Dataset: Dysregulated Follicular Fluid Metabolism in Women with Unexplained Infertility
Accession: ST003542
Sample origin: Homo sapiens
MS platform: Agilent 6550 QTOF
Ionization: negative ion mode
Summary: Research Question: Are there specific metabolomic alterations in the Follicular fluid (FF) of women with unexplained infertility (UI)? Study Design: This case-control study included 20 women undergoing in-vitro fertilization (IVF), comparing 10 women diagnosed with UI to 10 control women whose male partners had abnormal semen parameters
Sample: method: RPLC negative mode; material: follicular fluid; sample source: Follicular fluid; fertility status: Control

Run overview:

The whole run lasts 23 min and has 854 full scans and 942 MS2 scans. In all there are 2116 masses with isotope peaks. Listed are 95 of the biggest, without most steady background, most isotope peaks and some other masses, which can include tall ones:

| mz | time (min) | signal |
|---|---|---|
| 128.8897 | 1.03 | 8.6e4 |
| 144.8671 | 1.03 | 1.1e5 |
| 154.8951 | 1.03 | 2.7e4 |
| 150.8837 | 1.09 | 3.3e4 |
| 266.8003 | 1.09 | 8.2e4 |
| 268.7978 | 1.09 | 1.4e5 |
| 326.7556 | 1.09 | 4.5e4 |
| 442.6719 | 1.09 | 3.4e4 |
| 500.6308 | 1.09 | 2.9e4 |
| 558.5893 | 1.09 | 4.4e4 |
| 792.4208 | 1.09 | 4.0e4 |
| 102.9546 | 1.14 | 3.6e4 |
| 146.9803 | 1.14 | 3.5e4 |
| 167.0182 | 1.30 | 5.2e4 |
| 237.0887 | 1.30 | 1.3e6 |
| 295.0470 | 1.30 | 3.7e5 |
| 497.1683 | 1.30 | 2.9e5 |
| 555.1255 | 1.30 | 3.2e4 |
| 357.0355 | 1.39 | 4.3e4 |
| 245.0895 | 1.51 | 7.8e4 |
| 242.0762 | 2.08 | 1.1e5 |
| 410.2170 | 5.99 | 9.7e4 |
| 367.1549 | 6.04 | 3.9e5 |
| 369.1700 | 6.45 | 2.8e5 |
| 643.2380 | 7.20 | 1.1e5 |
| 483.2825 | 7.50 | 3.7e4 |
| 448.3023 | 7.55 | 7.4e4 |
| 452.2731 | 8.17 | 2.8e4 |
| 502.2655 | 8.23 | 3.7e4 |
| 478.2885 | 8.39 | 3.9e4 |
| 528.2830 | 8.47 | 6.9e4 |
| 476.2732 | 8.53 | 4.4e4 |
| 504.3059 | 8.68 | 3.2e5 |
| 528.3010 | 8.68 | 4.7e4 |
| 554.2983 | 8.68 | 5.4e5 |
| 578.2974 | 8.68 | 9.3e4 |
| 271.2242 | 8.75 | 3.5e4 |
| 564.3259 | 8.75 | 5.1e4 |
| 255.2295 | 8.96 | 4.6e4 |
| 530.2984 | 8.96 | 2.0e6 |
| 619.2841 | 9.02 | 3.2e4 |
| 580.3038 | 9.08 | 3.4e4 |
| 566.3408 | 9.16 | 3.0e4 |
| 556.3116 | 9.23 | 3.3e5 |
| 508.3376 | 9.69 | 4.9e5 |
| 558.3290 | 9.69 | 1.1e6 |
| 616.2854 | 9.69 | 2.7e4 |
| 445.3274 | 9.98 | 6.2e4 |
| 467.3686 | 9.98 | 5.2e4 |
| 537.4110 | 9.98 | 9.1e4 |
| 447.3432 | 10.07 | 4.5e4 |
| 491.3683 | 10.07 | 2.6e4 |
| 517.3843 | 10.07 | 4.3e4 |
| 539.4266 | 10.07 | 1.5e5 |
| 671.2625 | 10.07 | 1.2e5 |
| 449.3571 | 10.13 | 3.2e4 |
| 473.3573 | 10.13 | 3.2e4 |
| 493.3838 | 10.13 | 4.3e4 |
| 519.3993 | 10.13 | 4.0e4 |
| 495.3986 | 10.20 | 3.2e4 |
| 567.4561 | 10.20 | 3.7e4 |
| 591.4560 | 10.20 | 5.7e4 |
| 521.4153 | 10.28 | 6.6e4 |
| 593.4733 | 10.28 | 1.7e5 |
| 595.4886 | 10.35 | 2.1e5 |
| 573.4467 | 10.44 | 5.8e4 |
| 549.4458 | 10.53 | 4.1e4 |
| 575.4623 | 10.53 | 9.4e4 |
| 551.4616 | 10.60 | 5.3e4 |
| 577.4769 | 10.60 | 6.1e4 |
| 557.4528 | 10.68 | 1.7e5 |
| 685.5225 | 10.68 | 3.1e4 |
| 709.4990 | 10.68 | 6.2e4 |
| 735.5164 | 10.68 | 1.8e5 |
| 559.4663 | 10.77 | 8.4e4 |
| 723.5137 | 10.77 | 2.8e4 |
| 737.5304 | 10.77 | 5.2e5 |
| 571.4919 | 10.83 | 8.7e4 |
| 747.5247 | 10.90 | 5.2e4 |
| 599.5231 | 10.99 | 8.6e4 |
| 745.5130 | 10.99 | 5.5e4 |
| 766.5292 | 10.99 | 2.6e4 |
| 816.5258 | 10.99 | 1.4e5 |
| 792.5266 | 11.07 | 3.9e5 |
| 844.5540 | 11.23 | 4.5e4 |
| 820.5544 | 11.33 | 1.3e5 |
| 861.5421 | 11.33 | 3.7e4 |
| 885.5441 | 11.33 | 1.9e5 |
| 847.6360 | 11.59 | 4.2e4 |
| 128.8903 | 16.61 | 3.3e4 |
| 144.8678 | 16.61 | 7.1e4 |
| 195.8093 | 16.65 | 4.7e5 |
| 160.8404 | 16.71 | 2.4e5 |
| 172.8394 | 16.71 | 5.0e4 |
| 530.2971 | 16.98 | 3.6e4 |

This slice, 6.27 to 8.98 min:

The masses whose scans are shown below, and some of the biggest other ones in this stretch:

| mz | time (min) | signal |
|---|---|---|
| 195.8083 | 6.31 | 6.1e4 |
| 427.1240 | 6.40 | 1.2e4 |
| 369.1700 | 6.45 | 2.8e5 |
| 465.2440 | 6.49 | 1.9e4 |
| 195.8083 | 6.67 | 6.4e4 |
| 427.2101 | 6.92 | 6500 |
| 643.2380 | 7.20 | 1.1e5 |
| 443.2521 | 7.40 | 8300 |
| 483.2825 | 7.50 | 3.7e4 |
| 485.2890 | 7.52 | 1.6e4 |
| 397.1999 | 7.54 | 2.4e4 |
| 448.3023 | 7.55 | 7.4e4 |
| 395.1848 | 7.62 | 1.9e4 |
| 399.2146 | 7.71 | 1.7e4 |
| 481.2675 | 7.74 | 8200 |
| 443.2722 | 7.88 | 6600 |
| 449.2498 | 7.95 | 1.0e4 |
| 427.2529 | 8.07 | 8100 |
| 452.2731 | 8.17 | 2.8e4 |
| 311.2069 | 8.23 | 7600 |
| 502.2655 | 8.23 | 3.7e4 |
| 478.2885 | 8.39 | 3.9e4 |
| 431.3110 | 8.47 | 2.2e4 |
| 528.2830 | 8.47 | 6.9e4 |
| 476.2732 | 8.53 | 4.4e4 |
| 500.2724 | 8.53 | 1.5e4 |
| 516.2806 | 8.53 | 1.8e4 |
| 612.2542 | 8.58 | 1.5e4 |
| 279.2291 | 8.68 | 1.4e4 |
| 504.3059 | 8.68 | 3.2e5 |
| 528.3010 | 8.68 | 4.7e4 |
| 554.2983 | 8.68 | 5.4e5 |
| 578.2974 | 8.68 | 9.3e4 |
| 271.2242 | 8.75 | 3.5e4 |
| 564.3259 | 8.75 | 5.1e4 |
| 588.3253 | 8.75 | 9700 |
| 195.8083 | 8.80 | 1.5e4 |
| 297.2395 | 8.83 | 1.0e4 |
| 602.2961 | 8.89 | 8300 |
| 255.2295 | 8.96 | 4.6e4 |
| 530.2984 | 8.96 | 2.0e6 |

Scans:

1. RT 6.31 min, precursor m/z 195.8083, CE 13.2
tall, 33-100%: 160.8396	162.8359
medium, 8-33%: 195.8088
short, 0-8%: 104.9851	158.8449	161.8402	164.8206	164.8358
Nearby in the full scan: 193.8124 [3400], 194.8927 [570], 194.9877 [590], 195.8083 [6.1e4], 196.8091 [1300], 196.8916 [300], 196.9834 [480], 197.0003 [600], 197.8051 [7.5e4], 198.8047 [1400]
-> Reads as inorganic or metal-containing ion.

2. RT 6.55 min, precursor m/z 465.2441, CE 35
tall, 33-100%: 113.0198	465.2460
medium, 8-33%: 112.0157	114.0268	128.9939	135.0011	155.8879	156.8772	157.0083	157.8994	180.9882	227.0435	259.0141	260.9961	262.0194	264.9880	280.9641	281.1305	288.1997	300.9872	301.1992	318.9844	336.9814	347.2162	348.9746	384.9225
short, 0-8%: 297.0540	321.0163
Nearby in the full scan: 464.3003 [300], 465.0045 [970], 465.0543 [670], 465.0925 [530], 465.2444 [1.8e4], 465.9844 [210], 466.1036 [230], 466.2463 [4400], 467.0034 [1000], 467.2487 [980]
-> Best ion formula, uncertain: C25H37O8-. A better scan would help confirm this. Some main peaks are unassigned, so the spectrum may be mixed.

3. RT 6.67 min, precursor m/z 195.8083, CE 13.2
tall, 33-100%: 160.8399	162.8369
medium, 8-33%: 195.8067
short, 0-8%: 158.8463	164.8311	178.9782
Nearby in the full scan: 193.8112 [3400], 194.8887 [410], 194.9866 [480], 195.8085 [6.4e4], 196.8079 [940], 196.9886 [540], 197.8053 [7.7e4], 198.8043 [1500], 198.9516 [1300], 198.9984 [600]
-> Reads as inorganic or metal-containing ion.

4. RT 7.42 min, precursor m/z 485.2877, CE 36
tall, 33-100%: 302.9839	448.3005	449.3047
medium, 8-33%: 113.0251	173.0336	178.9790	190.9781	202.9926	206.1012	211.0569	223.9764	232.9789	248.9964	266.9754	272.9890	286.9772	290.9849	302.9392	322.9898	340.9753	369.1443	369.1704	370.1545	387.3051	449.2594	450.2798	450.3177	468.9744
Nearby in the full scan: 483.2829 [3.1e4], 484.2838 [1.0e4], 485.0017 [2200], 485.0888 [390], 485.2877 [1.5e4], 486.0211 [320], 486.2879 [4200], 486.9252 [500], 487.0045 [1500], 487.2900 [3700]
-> Best ion formula, uncertain: C29H41O6-. This ion alone may not settle the call. Some main peaks are unassigned, so the spectrum may be mixed.

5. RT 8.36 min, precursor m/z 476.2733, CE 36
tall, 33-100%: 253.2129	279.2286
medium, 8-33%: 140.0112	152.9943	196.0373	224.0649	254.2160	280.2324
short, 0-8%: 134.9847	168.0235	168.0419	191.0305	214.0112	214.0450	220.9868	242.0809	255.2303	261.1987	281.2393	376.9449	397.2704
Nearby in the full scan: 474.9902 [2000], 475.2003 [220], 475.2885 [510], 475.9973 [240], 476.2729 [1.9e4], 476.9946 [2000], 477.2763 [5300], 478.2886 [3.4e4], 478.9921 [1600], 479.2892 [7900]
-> lysophosphatidylethanolamine; LPE 18:2; C23H44NO7P; [M-H]-.
Fragment ions:
  m/z 196.0373 C5H11NO5P-
  m/z 152.9943 C3H6O5P-
  m/z 140.0112 C2H7NO4P-

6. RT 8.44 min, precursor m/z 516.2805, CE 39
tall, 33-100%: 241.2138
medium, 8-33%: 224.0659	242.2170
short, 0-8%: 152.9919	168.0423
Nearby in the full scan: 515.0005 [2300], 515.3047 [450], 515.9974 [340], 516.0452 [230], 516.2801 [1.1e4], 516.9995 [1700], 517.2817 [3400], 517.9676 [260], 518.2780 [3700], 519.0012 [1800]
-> Tentative formulas, best first: C25H43ClN3O6-, score 0.10.

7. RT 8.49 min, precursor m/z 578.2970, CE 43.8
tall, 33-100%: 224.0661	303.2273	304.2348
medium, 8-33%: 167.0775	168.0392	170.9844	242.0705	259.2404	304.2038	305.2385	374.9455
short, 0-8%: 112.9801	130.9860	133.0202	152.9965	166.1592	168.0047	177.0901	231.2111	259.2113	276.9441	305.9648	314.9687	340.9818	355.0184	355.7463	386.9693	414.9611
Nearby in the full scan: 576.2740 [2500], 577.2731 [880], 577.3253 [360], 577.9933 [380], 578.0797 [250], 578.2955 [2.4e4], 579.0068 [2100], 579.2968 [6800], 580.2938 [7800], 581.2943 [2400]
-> No confident match or formula.

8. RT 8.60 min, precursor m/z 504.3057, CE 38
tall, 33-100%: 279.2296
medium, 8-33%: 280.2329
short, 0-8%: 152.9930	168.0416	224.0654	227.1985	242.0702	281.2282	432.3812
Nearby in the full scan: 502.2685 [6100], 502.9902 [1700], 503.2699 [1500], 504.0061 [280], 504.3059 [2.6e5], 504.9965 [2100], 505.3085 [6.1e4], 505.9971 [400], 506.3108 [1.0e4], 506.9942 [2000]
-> Likely formula C25H48NO7P ([M-H]-, ion C25H47NO7P-). Class: Glycerophospholipids.
Fragment ions:
  m/z 279.2296 C18H31O2-
  m/z 168.0416 C4H11NO4P-
Candidates for C25H48NO7P [M-H]-, with the chance of each:
  CCCCCC=CCC=CCCCCCCCC(=O)OCC(O)COP(=O)(O)OCCN(C)C (in silico) 0.13
  CCCCCC=CCC=CCCCCCCCC(=O)OC(CO)COP(=O)(O)OCCN(C)C 0.13
  something else 0.74

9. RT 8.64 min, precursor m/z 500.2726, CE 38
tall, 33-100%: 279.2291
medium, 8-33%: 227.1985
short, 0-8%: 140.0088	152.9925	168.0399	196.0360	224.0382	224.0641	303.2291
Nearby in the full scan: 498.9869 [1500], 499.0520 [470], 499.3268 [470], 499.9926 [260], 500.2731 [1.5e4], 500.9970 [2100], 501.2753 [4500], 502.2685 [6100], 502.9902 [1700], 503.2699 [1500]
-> A weak lead: LPE 18:1, C23H46NO7P, [M+Na-2H]-. This ion alone may not settle the call.
Fragment ions:
  m/z 227.1985 C14H27O2-
  m/z 224.0641 C5H16NNaO5P-
  m/z 152.9925 CH7NaO5P-

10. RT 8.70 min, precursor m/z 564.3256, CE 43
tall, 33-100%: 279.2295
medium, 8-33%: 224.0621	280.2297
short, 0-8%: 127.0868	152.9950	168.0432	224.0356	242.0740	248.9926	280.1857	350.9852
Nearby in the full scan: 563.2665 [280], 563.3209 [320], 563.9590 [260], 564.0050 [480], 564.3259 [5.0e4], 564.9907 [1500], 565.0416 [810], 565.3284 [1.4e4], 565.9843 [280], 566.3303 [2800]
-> A weak lead: LPC 18:2, C26H50NO7P, [M+HCOO]-.
Fragment ions:
  m/z 279.2295 C18H31O2-
  m/z 168.0432 C11H6NO-

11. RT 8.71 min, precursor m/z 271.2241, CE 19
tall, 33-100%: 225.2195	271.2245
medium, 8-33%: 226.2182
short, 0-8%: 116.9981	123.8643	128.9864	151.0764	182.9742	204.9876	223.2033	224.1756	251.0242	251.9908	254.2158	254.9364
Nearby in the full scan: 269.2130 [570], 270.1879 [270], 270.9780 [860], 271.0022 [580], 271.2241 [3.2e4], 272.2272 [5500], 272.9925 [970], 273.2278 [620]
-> The ion is C16H31O3-. Class: Fatty Acyls. A better scan would help confirm this.
Fragment ions:
  m/z 271.2245 C16H31O3- (precursor)
  m/z 225.2195 C15H29O- (CH2O2 lost)

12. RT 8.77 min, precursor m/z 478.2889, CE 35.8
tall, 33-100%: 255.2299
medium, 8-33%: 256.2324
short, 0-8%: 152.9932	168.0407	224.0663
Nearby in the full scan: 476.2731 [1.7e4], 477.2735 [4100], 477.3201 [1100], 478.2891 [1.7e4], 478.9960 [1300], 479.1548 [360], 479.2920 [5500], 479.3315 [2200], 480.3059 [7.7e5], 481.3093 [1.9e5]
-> A weak lead: LPE 18:1, C23H46NO7P, [M-H]-.
Fragment ions:
  m/z 255.2299 C16H31O2-
  m/z 224.0663 C7H15NO5P-

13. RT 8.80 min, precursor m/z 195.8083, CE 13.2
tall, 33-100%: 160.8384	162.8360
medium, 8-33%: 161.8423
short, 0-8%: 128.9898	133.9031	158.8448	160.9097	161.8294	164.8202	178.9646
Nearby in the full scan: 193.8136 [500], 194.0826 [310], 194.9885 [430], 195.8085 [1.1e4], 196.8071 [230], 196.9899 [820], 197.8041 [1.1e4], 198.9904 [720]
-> Reads as inorganic or metal-containing ion.

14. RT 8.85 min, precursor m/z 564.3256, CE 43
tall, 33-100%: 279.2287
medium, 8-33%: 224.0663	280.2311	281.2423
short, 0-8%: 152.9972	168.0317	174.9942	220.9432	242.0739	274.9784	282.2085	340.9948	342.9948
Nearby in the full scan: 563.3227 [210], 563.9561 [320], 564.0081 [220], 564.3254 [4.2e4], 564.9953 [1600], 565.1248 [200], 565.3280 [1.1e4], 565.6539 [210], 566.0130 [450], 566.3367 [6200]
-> Best ion formula, uncertain: C27H51NO9P-. Some main peaks are unassigned, so the spectrum may be mixed.

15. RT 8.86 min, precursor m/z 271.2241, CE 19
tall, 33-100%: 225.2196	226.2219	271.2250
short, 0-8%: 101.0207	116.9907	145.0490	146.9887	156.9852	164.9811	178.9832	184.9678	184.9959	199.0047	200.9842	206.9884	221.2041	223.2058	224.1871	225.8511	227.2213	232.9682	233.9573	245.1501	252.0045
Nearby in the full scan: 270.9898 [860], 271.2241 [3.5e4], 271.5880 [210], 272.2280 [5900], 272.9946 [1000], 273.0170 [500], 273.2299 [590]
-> The ion is C16H31O3-. Class: Fatty Acyls. A better scan would help confirm this.
Fragment ions:
  m/z 271.2250 C16H31O3- (precursor)
  m/z 225.2196 C15H29O- (CH2O2 lost)
  m/z 223.2058 C15H27O- (CH4O2 lost)

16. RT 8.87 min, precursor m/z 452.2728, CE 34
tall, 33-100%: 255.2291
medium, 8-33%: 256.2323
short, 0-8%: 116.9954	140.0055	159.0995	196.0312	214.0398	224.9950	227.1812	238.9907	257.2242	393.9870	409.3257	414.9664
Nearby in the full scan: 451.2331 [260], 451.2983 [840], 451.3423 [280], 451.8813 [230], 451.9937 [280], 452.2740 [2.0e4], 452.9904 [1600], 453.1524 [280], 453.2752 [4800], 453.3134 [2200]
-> The ion is C21H43NO7P-. A better scan would help confirm this.

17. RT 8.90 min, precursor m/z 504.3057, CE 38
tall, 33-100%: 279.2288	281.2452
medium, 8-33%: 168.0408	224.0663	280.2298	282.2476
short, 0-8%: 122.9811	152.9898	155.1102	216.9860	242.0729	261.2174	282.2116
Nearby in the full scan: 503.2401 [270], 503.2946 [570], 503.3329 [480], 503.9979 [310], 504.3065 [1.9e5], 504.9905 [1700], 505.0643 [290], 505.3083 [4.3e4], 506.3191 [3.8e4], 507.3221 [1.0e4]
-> Best ion formula, uncertain: C25H47NO7P-. This ion alone may not settle the call.

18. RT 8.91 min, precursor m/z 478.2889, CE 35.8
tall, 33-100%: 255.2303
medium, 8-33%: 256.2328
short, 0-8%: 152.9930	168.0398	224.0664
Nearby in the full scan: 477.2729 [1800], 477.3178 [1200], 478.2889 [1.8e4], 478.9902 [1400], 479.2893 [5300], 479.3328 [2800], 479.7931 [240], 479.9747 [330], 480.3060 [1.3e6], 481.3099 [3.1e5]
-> A weak lead: LPE 18:1, C23H46NO7P, [M-H]-.
Fragment ions:
  m/z 255.2303 C16H31O2-
  m/z 224.0664 C7H15NO5P-

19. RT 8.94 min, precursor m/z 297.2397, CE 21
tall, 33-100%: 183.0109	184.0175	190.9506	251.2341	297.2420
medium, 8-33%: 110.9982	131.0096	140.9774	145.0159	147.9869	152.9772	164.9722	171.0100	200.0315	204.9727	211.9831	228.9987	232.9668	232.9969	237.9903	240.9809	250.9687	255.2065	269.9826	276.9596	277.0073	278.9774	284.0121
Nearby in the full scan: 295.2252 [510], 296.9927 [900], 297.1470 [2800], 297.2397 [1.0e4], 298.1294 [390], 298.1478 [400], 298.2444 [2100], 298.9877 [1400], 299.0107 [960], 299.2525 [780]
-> Best ion formula, uncertain: C18H33O3-. A better scan would help confirm this. Some main peaks are unassigned, so the spectrum may be mixed.

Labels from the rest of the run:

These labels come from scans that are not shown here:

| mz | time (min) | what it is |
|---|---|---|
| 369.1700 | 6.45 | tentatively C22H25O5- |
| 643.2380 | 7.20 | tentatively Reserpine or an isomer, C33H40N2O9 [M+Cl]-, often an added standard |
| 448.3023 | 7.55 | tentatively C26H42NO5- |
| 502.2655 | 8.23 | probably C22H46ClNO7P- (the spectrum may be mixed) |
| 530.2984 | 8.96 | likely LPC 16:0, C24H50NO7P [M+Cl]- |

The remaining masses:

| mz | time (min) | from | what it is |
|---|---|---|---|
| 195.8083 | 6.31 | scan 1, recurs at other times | probably an inorganic or metal-containing ion (perhaps background, or a peak's tail) |
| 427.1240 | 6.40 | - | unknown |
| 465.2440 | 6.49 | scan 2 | tentatively C25H37O8- (the spectrum may be mixed) |
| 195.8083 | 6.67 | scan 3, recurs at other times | probably an inorganic or metal-containing ion (perhaps background, or a peak's tail) |
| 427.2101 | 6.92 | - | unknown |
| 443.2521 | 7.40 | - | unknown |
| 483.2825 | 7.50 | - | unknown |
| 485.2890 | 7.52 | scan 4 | tentatively C29H41O6- (the spectrum may be mixed) |
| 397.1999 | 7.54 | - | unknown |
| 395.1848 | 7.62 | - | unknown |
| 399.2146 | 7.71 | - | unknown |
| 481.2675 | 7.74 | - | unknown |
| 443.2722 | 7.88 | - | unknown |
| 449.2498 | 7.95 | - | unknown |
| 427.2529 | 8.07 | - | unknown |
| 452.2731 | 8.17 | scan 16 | probably C21H43NO7P- |
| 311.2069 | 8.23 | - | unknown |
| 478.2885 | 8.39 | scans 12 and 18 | tentatively LPE 18:1, C23H46NO7P [M-H]- |
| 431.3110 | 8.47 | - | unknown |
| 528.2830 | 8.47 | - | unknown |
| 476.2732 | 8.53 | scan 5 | LPE 18:2, C23H44NO7P [M-H]- |
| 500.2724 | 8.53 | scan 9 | tentatively LPE 18:1, C23H46NO7P [M+Na-2H]- |
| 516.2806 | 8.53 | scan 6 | unknown |
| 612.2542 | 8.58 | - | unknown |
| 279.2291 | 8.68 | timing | probably an in-source fragment of the molecule that gives 564.3259 (tentatively LPC 18:2) |
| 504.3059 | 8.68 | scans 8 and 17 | probably C25H48NO7P [M-H]- |
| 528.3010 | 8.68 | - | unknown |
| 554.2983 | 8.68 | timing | probably [M+Cl]- of the molecule that gives 564.3259 (tentatively LPC 18:2) |
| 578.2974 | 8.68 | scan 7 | unknown |
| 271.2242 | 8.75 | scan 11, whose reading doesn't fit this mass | unknown |
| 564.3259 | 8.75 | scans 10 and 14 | tentatively LPC 18:2, C26H50NO7P [M+HCOO]- |
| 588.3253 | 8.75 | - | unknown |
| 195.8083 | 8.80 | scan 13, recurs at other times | probably an inorganic or metal-containing ion (perhaps background, or a peak's tail) |
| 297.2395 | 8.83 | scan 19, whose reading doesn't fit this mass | unknown |
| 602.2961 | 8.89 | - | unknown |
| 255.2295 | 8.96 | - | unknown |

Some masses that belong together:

- At 8.75 min, 3 masses probably come from one molecule, tentatively LPC 18:2 (C26H50NO7P): 564.3259 [M+HCOO]-, 554.2983 [M+Cl]- and 279.2291 fragment.